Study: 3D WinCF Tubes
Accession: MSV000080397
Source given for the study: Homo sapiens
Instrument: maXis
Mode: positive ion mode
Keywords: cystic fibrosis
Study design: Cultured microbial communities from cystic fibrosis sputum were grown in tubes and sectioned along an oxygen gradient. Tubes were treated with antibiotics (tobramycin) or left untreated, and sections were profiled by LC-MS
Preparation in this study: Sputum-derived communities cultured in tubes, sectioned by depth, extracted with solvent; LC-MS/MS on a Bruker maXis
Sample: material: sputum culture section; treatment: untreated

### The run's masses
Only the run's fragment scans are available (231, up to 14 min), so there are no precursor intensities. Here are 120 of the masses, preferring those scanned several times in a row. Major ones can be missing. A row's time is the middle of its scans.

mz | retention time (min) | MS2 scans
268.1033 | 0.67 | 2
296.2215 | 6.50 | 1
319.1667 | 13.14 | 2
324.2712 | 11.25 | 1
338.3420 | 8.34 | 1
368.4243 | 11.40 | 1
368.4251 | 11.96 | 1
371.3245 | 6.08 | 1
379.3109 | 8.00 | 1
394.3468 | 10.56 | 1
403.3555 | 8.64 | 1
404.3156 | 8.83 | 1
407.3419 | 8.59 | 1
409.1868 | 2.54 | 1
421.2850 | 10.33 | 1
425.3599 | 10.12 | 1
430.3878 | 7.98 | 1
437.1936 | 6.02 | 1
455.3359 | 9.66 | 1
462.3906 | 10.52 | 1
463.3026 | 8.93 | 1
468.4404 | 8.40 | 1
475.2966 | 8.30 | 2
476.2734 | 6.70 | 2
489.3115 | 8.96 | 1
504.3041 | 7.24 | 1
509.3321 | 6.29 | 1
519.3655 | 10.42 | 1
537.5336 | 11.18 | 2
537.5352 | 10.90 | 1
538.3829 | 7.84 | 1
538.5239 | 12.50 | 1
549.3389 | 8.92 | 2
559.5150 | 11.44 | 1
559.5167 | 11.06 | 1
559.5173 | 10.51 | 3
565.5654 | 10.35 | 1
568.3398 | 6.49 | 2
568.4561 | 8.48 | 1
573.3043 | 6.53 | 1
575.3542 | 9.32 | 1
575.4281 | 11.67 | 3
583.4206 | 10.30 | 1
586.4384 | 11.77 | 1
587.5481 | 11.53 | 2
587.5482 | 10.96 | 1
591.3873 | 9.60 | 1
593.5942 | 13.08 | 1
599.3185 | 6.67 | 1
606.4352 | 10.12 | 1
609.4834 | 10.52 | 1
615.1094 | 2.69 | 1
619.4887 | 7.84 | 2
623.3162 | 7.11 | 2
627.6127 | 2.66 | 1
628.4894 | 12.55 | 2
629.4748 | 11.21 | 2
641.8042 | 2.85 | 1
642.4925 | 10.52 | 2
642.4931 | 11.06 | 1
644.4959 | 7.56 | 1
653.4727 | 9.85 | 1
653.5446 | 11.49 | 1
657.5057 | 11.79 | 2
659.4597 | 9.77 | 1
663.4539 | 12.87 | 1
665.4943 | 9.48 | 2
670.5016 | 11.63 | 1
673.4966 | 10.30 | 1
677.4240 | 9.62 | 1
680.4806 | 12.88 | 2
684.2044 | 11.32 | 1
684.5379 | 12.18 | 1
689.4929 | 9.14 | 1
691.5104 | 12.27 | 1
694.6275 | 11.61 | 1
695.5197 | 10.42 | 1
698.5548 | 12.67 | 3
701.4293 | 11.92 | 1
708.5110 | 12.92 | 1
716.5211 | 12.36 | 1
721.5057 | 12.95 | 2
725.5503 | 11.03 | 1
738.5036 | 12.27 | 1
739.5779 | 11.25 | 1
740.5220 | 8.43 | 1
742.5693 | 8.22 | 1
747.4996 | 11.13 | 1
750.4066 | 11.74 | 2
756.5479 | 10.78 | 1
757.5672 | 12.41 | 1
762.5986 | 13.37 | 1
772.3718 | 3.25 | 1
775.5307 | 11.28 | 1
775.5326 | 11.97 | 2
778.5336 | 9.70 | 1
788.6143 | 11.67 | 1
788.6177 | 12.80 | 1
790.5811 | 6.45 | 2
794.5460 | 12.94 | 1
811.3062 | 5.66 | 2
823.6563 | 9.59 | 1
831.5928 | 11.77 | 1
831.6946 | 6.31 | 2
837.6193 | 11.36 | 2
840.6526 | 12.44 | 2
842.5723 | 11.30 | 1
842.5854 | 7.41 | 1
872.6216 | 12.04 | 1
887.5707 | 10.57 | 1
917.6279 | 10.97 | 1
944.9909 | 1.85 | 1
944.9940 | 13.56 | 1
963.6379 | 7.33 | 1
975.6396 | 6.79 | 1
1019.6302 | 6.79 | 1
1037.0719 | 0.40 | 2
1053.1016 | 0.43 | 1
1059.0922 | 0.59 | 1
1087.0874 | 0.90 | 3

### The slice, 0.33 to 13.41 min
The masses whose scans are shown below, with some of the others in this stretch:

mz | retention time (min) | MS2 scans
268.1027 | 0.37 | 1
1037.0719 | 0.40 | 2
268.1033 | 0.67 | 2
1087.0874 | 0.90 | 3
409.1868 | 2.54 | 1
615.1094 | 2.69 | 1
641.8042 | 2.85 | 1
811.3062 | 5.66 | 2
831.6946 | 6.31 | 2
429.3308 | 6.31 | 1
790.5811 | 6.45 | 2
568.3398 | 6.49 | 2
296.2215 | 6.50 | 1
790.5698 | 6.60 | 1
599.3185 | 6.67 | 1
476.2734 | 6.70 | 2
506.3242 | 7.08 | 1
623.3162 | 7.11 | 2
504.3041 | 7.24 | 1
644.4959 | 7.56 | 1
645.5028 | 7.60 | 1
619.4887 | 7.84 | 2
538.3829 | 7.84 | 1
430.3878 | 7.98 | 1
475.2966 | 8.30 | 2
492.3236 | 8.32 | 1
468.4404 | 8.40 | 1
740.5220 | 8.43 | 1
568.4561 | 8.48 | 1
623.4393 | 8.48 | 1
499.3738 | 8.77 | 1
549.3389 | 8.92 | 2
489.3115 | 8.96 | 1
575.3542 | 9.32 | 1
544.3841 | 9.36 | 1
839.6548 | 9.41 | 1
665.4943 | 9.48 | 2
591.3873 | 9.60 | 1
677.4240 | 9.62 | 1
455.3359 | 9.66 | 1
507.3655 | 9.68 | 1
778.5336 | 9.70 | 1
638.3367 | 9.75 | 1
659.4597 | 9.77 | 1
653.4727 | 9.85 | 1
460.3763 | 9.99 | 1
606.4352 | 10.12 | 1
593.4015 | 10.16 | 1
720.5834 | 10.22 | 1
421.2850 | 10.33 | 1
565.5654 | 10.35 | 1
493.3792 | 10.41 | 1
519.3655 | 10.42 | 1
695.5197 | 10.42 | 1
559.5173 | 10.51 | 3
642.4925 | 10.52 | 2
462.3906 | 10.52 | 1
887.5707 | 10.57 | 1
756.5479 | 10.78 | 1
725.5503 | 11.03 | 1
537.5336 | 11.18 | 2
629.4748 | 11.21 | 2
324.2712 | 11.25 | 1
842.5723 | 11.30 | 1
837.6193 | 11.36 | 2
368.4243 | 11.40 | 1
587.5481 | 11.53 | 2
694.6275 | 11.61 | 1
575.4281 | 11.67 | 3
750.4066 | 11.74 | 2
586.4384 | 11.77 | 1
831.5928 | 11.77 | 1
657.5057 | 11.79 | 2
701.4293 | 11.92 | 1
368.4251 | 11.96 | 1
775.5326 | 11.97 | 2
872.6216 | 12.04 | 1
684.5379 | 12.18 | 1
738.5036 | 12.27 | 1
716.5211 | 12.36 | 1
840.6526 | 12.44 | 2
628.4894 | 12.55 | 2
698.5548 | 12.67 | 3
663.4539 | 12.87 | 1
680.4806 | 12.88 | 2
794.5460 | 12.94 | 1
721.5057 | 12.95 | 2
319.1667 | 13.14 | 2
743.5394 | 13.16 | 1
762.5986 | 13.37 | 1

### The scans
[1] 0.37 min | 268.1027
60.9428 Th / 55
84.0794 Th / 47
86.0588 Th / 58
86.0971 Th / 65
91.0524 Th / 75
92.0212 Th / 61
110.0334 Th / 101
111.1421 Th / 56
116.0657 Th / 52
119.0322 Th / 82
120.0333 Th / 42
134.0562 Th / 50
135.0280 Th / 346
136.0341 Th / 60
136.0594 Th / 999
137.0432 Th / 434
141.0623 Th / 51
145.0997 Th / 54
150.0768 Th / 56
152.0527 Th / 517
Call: [M+H]+ of C10H13N5O4, probably Adenosine, Nc1ncnc2c1ncn2C1OC(CO)C(O)C1O. Likely class: Purine nucleosides.
Chance of each structure for C10H13N5O4 [M+H]+:
- Adenosine, Nc1ncnc2c1ncn2C1OC(CO)C(O)C1O (75%)
- none of these (25%)
Assigned peaks:
- 84.0794: C5H10N+
- 86.0588: C4H8NO+
- 110.0334: C4H4N3O+
- 134.0562: C3H8N3O3+
- 136.0594: C4H10NO4+

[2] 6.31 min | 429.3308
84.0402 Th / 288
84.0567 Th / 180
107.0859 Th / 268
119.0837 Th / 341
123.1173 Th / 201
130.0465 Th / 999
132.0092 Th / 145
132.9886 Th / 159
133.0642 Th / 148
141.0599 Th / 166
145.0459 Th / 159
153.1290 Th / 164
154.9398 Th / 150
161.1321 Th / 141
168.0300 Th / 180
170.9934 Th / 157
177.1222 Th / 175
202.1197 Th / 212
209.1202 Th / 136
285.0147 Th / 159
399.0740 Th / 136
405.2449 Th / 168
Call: Small ions: 161.1321 C12H17+, 123.1173 C9H15+, 107.0859 C8H11+.

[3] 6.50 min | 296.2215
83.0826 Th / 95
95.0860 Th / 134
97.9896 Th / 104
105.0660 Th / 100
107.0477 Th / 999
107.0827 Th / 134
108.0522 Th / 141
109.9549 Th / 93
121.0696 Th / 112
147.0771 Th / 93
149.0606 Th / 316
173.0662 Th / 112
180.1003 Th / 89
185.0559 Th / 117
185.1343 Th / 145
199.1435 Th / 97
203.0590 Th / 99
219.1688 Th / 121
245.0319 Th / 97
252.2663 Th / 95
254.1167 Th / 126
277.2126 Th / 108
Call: Ion formula probably C17H30NO3+.
Assigned peaks:
- 95.0860: C7H11+
- 107.0477: C7H7O+
- 149.0606: C9H9O2+
- 180.1003: C10H14NO2+

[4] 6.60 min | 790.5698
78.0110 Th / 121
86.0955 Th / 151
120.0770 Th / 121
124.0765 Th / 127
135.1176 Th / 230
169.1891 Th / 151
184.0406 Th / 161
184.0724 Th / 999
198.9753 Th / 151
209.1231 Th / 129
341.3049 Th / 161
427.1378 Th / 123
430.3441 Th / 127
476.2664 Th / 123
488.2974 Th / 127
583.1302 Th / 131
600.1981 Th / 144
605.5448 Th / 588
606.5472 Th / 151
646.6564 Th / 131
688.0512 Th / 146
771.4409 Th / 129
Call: ether phosphatidylcholine; PC O-38:7; C46H80NO7P; [M+H]+. Sum composition; the individual chains are not resolved.
Assigned peaks:
- 86.0955: C5H12N+
- 124.0765: C7H10NO+
- 135.1176: C10H15+
- 341.3049: C21H41O3+

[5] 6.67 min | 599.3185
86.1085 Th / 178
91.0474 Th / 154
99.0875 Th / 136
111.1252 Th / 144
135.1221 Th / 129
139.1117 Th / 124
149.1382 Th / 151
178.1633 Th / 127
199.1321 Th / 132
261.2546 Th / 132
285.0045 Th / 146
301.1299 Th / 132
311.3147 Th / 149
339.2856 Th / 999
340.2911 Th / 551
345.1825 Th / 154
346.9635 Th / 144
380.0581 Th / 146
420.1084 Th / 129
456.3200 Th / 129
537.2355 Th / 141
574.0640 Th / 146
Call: Tentatively the lipid LPI 18:1 (C27H51O12P, [M+H]+).

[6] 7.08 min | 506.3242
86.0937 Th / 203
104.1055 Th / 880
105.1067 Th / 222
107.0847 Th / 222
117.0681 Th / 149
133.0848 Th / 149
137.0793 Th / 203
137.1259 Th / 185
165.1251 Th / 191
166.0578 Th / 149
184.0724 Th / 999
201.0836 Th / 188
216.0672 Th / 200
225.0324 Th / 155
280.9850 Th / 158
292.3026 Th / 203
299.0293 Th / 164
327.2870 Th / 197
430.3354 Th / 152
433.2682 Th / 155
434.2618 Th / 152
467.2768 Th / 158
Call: Lipid: LPC 17:2 (C25H48NO7P, [M+H]+).
Assigned peaks:
- 104.1055: C5H14NO+
- 107.0847: C8H11+
- 117.0681: C9H9+
- 137.0793: C5H13O4+
- 327.2870: C20H39O3+
- 433.2682: C22H42O6P+ loss of C3H7NO
- 434.2618: C21H41NO6P+ loss of C4H8O

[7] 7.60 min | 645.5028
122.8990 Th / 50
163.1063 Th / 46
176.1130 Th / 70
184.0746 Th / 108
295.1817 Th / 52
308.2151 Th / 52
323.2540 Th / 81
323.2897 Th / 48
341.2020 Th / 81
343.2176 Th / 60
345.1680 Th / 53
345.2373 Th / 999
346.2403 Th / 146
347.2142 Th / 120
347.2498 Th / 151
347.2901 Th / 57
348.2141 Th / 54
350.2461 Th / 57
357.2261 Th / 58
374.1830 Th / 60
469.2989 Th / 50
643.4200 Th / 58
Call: Formula candidates: C35H69N2O8+, score 0.11.

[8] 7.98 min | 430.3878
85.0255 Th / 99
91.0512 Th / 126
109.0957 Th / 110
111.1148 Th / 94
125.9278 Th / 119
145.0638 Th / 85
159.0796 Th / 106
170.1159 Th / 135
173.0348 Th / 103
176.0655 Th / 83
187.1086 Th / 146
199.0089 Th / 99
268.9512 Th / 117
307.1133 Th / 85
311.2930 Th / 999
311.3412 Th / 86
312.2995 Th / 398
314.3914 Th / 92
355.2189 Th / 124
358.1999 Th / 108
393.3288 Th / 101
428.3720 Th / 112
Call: Ion formula probably C25H52NO4+. This scan alone may not settle the call.
Assigned peaks:
- 170.1159: C9H16NO2+
- 311.2930: C20H39O2+

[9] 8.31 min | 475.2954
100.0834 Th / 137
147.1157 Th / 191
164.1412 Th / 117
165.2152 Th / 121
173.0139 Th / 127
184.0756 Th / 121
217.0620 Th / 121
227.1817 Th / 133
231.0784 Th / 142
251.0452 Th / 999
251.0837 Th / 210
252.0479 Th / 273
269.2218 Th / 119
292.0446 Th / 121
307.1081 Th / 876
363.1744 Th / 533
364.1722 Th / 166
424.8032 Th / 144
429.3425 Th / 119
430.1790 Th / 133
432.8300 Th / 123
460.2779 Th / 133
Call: Ion formula probably C28H44O4P+. This scan alone may not settle the call.

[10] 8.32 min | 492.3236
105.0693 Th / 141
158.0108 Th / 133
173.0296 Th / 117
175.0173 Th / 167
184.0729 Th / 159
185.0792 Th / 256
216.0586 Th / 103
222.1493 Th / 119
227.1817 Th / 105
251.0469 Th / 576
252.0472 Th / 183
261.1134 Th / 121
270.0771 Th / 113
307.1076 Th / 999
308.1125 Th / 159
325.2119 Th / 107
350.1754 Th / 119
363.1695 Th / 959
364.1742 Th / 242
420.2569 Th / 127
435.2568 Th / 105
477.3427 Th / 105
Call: Ion formula probably C28H47NO4P+. Another ion of the same compound would help confirm this.
Assigned peaks:
- 105.0693: C8H9+
- 307.1076: C16H20O4P+
- 363.1695: C20H28O4P+

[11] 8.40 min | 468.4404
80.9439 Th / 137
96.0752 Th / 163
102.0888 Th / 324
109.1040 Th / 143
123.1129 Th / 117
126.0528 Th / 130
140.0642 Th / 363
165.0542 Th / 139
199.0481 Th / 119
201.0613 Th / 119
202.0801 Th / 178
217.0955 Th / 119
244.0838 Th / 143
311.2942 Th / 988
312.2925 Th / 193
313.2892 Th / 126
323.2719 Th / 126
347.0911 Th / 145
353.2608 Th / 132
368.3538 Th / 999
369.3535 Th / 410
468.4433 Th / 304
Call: Ion formula probably C29H58NO3+.

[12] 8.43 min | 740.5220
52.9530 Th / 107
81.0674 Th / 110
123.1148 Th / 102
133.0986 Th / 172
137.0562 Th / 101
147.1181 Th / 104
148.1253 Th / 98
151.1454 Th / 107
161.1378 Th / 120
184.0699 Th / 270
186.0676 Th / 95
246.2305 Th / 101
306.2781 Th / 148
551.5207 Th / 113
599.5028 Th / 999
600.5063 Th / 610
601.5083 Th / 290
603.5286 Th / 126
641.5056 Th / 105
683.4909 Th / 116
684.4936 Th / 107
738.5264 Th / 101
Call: Ion formula C41H75NO8P+; adduct and structure open. Likely class: Glycerophospholipids.
Assigned peaks:
- 306.2781: C20H36NO+
- 551.5207: C39H67O+
- 599.5028: C39H67O4+
- 600.5063: C35H71NO4P+
- 684.4936: C38H71NO7P+ loss of C3H4O

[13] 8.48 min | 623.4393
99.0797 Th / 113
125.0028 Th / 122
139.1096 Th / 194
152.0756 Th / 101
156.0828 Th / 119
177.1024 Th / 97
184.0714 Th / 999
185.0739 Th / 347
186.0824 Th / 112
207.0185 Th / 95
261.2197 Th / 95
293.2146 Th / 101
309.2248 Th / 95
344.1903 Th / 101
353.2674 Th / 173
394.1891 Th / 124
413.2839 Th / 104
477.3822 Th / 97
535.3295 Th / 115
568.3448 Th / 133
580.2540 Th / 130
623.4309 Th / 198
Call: C31H64N2O8P+; most likely C31H60NO8P as [M+NH4]+. No structure assigned.
Assigned peaks:
- 99.0797: C6H11O+
- 261.2197: C18H29O+
- 353.2674: C21H37O4+
- 623.4309: C31H64N2O8P+ precursor

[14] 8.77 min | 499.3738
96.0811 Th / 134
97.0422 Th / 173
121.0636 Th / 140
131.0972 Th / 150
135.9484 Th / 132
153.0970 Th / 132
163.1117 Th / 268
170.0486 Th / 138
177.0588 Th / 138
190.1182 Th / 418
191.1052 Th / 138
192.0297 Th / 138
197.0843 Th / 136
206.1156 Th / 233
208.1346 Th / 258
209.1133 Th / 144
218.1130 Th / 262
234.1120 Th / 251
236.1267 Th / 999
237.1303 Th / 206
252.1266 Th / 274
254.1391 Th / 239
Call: Small ions: 96.0811 C6H10N+.

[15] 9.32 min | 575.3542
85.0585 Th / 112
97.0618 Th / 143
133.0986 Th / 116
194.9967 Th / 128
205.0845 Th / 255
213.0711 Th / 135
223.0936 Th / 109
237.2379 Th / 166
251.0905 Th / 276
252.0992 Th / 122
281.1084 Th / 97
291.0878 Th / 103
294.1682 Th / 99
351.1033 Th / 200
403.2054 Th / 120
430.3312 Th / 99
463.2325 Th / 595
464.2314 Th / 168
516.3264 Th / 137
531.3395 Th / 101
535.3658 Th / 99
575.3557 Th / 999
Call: No annotation.

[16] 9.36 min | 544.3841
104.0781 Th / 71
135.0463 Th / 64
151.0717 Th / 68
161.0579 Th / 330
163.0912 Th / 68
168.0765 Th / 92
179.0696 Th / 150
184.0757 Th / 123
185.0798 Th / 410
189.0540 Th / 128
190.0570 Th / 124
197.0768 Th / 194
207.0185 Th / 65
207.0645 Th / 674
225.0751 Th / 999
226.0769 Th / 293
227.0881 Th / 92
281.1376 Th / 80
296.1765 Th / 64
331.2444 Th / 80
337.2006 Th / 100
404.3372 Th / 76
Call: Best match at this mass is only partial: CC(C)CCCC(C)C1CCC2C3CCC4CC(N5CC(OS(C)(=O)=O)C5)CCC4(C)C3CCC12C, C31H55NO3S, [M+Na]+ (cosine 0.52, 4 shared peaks).

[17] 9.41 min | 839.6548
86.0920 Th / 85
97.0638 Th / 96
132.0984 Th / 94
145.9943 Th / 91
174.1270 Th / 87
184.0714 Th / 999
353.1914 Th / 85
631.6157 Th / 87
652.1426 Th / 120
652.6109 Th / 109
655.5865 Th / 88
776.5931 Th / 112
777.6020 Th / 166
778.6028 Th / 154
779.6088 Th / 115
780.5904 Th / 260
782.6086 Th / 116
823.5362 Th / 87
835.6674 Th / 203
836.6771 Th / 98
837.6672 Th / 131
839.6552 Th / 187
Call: Tentatively the lipid PC O-40:5 (C48H88NO7P, [M+NH4]+). This scan alone may not settle the call.
Assigned peaks:
- 97.0638: C6H9O+
- 174.1270: C12H16N+
- 353.1914: C26H25O+
- 776.5931: C46H83NO6P+
- 778.6028: C46H85NO6P+ loss of C2H7NO
- 779.6088: C45H84N2O6P+ loss of C3H8O
- 780.5904: C45H83NO7P+ loss of C3H9N
- 782.6086: C45H85NO7P+ loss of C3H7N
- 839.6552: C48H92N2O7P+ precursor

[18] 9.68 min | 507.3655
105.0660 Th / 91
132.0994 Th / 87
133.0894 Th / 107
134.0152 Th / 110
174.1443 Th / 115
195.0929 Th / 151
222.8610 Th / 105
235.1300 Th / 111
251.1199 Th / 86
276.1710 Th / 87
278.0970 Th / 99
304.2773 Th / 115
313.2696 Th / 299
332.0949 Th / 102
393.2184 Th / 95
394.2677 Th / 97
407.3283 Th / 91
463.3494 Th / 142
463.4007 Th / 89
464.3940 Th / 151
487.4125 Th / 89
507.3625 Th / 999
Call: Unknown.

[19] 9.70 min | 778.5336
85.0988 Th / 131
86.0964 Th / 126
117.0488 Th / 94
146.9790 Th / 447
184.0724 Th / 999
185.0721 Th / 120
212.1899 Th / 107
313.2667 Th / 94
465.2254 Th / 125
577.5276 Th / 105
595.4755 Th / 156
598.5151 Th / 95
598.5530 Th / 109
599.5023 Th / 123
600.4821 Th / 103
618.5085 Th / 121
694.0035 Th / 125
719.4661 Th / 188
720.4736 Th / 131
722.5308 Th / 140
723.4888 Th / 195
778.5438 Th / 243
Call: Tentatively the lipid PC 36:6 (C44H76NO8P, [M+H]+).
Assigned peaks:
- 86.0964: C5H12N+
- 598.5151: C39H68NO3+
- 598.5530: C40H72NO2+
- 599.5023: C39H67O4+
- 618.5085: C38H68NO5+
- 719.4661: C41H68O8P+ loss of C3H9N
- 723.4888: C41H72O8P+ loss of C3H5N
- 778.5438: C44H77NO8P+ precursor

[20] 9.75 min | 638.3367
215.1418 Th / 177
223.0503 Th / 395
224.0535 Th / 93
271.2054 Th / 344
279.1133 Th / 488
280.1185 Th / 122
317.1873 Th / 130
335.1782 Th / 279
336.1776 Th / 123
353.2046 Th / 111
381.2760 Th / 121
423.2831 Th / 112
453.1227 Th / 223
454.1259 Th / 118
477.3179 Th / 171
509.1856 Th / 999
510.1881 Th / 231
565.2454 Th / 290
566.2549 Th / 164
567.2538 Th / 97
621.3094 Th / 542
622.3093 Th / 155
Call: [M+NH4]+ of C33H50O7P2; best candidate, uncertain: CC(C)(C)c1ccc(OP2OCC3(CO2)COP(=O)(Oc2ccc(C(C)(C)C)cc2C(C)(C)C)OC3)c(C(C)(C)C)c1.
Chance of each structure for C33H50O7P2 [M+NH4]+:
- CC(C)(C)c1ccc(OP2OCC3(CO2)COP(=O)(Oc2ccc(C(C)(C)C)cc2C(C)(C)C)OC3)c(C(C)(C)C)c1 (51%)
- none of these (49%)
Assigned peaks:
- 215.1418: C15H19O+
- 271.2054: C19H27O+
- 453.1227: C21H27O7P2+
- 509.1856: C25H35O7P2+
- 565.2454: C29H43O7P2+ loss of C4H11N
- 621.3094: C33H51O7P2+ loss of NH3

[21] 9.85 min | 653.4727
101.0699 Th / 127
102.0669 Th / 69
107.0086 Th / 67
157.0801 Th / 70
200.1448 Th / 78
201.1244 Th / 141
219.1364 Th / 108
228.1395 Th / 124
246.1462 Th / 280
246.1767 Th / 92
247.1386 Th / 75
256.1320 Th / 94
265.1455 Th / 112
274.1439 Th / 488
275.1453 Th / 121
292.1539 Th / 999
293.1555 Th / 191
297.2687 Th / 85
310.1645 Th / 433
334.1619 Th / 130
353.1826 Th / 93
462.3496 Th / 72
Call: Ion formula probably C36H65N2O8+.
Assigned peaks:
- 101.0699: C4H9N2O+
- 201.1244: C9H17N2O3+
- 219.1364: C14H19O2+
- 228.1395: C15H18NO+
- 246.1462: C15H20NO2+
- 256.1320: C16H18NO2+
- 274.1439: C16H20NO3+
- 292.1539: C16H22NO4+
- 310.1645: C16H24NO5+
- 334.1619: C18H24NO5+

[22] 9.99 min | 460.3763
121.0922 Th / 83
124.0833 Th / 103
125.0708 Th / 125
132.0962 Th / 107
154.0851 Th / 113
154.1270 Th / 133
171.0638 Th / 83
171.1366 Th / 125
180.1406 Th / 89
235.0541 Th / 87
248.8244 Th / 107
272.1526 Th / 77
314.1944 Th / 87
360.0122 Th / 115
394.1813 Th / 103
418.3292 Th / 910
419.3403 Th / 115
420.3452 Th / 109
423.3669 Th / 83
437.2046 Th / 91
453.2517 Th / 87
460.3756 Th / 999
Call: Ion formula probably C27H51NNaO3+. Another ion of the same compound would help confirm this.
Assigned peaks:
- 154.0851: C8H12NO2+
- 171.1366: C10H19O2+
- 418.3292: C24H45NNaO3+ loss of C3H6
- 460.3756: C27H51NNaO3+ precursor

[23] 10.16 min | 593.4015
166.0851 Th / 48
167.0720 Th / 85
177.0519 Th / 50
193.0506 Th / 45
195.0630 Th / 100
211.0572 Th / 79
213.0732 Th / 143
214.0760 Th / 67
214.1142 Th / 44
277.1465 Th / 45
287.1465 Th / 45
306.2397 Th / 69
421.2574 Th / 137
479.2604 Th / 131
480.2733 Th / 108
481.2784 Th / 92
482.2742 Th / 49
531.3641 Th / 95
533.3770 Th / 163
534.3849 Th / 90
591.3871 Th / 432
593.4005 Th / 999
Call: Ion formula C32H58NaO8+; adduct and structure open. This scan alone may not settle the call.
Assigned peaks:
- 177.0519: C8H10NaO3+
- 211.0572: C8H12NaO5+
- 421.2574: C22H38NaO6+
- 479.2604: C24H40NaO8+
- 481.2784: C24H42NaO8+
- 533.3770: C30H54NaO6+ loss of C2H4O2
- 593.4005: C32H58NaO8+ precursor

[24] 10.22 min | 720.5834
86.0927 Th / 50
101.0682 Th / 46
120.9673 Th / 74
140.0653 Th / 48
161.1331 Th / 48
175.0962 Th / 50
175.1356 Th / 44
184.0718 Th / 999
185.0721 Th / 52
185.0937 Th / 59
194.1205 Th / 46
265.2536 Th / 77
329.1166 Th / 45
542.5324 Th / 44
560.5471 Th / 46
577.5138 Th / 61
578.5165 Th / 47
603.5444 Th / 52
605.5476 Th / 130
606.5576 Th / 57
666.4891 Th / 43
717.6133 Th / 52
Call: Formula candidates: C40H83NO7P+, score 0.17.

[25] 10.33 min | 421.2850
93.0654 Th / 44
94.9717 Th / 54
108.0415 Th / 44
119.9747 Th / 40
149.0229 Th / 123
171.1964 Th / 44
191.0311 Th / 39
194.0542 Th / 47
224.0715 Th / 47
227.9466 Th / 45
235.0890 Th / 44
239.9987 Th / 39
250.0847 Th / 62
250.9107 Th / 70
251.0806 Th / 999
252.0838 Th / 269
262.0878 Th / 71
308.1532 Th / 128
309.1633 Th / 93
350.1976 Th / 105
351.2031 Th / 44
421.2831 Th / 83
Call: C27H37N2O2+; most likely C27H36N2O2 as [M+H]+. No structure assigned. Likely class: Anthracenes.
Chance of each structure for C27H36N2O2 [M+H]+:
- 1-(2-ethylhexylamino)-4-(pentylamino)anthracene-9,10-dione, CCCCCNc1ccc(NCC(CC)CCCC)c2c1C(=O)c1ccccc1C2=O (38%)
- CCCCC(CC)CNc1ccc(NCCC(C)C)c2c1C(=O)c1ccccc1C2=O (15%)
- none of these (47%)
Assigned peaks:
- 93.0654: C2H9N2O2+
- 224.0715: C14H10NO2+
- 250.0847: C16H12NO2+
- 251.0806: C15H11N2O2+
- 421.2831: C27H37N2O2+ precursor

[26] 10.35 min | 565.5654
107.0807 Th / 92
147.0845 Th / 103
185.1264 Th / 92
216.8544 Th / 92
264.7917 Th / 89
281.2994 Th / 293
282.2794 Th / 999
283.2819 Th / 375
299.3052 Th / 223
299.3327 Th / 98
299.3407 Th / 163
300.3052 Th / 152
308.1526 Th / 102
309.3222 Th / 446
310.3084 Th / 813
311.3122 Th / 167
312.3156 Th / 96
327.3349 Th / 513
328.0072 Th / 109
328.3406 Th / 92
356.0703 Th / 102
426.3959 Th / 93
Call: [M+H]+ of C36H72N2O2; probably N-[2-(hexadecanoylamino)ethyl]octadecanamide, CCCCCCCCCCCCCCCCCC(=O)NCCNC(=O)CCCCCCCCCCCCCCC or a near isomer. Likely class: Fatty Acyls. This scan alone may not settle the call.
Assigned peaks:
- 107.0807: C3H11N2O2+
- 185.1264: C9H17N2O2+
- 282.2794: C18H36NO+
- 299.3052: C18H39N2O+
- 299.3407: C19H43N2+
- 310.3084: C20H40NO+
- 327.3349: C20H43N2O+

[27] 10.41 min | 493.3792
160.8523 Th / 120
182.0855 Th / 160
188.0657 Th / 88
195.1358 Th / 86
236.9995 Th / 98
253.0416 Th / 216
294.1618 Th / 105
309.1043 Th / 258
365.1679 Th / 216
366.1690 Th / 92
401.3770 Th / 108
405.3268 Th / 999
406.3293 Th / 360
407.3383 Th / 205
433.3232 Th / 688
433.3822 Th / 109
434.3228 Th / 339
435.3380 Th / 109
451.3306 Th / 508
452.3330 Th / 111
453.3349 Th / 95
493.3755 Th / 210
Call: Mass differences fit C3H6 to 451.3306.

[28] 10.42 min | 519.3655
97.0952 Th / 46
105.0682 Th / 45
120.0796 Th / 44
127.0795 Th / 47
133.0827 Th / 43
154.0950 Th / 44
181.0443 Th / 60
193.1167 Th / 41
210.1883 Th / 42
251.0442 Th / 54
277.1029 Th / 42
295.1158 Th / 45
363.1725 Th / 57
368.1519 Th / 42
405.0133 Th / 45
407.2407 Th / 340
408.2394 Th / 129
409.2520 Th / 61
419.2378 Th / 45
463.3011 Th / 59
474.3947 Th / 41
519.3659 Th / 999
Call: Mass differences fit C4H8 to 463.3011.

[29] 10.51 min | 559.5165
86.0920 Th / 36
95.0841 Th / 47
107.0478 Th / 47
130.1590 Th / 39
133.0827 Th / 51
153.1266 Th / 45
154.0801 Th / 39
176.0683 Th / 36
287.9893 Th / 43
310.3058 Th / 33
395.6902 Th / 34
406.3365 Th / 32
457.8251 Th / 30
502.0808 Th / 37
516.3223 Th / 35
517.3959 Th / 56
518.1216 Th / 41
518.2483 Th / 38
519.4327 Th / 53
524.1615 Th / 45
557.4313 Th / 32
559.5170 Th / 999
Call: Ion formula C34H68N2NaO2+; adduct and structure open. Another ion of the same compound would help confirm this.

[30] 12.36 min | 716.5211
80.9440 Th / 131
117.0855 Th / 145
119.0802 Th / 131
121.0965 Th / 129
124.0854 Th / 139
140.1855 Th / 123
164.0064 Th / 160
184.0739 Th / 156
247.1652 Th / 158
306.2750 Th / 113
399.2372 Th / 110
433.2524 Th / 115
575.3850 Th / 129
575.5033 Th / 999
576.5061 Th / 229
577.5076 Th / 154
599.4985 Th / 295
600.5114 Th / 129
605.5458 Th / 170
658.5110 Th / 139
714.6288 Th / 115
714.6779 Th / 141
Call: Ion formula probably C39H75NO8P+. This scan alone may not settle the call.

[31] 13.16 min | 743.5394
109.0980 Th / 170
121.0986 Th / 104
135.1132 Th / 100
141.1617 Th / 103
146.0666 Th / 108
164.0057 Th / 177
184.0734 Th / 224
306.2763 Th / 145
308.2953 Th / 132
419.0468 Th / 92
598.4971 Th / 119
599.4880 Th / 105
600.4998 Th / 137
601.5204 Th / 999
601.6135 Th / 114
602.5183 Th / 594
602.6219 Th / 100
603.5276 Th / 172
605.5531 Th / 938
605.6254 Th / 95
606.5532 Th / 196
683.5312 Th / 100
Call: Ion formula probably C41H77NO8P+. The selected precursor is its M+1 isotope peak.

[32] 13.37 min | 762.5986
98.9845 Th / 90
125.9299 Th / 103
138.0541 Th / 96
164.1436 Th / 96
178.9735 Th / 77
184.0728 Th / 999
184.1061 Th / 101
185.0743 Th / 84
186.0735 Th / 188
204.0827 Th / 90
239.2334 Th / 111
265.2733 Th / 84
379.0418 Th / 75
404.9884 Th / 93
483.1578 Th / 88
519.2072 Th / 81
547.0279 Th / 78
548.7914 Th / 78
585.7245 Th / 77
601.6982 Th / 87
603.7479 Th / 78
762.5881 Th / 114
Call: Fragments are those of a phosphatidylcholine. Mass fits PC 34:0, C42H84NO8P, as [M+H]+. Only the total of carbons and double bonds is known.
Assigned peaks:
- 98.9845: H4O4P+
- 138.0541: C7H8NO2+
- 164.1436: C11H18N+
- 178.9735: C4H4O6P+

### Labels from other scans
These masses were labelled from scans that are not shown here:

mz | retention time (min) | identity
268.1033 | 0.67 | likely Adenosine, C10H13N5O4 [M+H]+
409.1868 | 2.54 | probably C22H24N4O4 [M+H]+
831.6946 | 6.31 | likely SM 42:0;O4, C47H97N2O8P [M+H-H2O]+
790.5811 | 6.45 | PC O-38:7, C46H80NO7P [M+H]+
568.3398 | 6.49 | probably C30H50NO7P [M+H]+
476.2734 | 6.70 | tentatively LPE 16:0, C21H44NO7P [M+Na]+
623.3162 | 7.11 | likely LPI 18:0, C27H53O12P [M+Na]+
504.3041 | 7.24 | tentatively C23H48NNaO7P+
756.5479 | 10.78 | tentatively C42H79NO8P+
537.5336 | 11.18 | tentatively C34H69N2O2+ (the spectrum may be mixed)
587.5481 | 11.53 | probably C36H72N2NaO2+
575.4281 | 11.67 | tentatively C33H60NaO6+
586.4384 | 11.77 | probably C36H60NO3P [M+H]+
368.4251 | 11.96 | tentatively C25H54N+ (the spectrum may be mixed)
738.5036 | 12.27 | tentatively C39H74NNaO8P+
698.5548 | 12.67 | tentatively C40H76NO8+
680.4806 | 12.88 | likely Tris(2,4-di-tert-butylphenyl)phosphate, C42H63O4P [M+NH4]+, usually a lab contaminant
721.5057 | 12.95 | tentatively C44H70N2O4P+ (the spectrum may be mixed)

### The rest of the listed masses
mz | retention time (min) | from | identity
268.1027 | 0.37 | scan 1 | likely Adenosine, C10H13N5O4 [M+H]+
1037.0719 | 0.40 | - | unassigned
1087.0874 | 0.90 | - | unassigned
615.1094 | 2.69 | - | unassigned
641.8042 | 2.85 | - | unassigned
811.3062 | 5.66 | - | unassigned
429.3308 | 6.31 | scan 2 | unassigned
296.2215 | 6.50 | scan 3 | tentatively C17H30NO3+
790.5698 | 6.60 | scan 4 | PC O-38:7, C46H80NO7P [M+H]+
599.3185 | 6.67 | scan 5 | tentatively LPI 18:1, C27H51O12P [M+H]+
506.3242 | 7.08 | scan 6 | LPC 17:2, C25H48NO7P [M+H]+
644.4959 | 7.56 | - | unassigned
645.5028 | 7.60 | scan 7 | unassigned
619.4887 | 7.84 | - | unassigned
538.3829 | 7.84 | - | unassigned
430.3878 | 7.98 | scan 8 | tentatively C25H52NO4+
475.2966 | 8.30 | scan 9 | tentatively C28H44O4P+
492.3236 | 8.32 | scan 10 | tentatively C28H47NO4P+
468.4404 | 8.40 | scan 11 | tentatively C29H58NO3+
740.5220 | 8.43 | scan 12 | C41H75NO8P+
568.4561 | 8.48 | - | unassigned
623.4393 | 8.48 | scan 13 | probably C31H60NO8P [M+NH4]+
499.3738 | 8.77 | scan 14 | unassigned
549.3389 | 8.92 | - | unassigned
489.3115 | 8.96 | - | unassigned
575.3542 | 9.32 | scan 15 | unassigned
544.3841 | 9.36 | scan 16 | unassigned
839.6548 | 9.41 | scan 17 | tentatively PC O-40:5, C48H88NO7P [M+NH4]+
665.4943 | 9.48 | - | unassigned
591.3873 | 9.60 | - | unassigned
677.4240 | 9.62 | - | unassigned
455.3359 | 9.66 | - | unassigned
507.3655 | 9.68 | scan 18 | unassigned
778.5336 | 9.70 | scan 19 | tentatively PC 36:6, C44H76NO8P [M+H]+
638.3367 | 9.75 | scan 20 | tentatively CC(C)(C)c1ccc(OP2OCC3(CO2)COP(=O)(Oc2ccc(C(C)(C)C)cc2C(C)(C)C)OC3)c(C(C)(C)C)c1, C33H50O7P2 [M+NH4]+, usually a lab contaminant
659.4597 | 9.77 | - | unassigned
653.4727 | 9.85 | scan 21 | tentatively C36H65N2O8+
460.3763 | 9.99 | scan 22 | tentatively C27H51NNaO3+
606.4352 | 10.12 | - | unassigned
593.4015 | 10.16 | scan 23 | probably C32H58NaO8+
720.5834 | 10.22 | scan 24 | unassigned
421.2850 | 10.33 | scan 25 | probably C27H36N2O2 [M+H]+
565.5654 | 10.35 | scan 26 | likely N-[2-(hexadecanoylamino)ethyl]octadecanamide or an isomer, C36H72N2O2 [M+H]+, usually a lab contaminant
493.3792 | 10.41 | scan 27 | unassigned
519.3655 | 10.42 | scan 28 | unassigned
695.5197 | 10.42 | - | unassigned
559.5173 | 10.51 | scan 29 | probably C34H68N2NaO2+
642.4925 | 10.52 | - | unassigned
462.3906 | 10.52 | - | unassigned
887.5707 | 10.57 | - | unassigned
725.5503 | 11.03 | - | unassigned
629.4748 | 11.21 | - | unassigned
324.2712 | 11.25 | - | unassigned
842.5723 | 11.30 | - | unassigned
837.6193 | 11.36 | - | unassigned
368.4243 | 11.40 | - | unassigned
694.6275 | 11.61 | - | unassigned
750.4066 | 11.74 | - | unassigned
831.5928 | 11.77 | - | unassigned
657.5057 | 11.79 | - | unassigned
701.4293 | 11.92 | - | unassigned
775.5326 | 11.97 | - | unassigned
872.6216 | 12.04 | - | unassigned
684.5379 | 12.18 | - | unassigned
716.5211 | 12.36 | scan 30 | tentatively C39H75NO8P+
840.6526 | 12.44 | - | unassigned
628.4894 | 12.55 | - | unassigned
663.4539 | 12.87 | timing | probably [M+H]+ of the molecule that gives 680.4806 (likely Tris(2,4-di-tert-butylphenyl)phosphate), usually a lab contaminant
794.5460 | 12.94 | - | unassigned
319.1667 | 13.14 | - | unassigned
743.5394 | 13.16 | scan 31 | perhaps an isotope peak of C41H77NO8P+
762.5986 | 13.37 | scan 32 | PC 34:0, C42H84NO8P [M+H]+

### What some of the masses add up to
- At 12.88 min, 2 masses probably come from one molecule, likely Tris(2,4-di-tert-butylphenyl)phosphate (C42H63O4P), usually a lab contaminant: 680.4806 [M+NH4]+ and 663.4539 [M+H]+.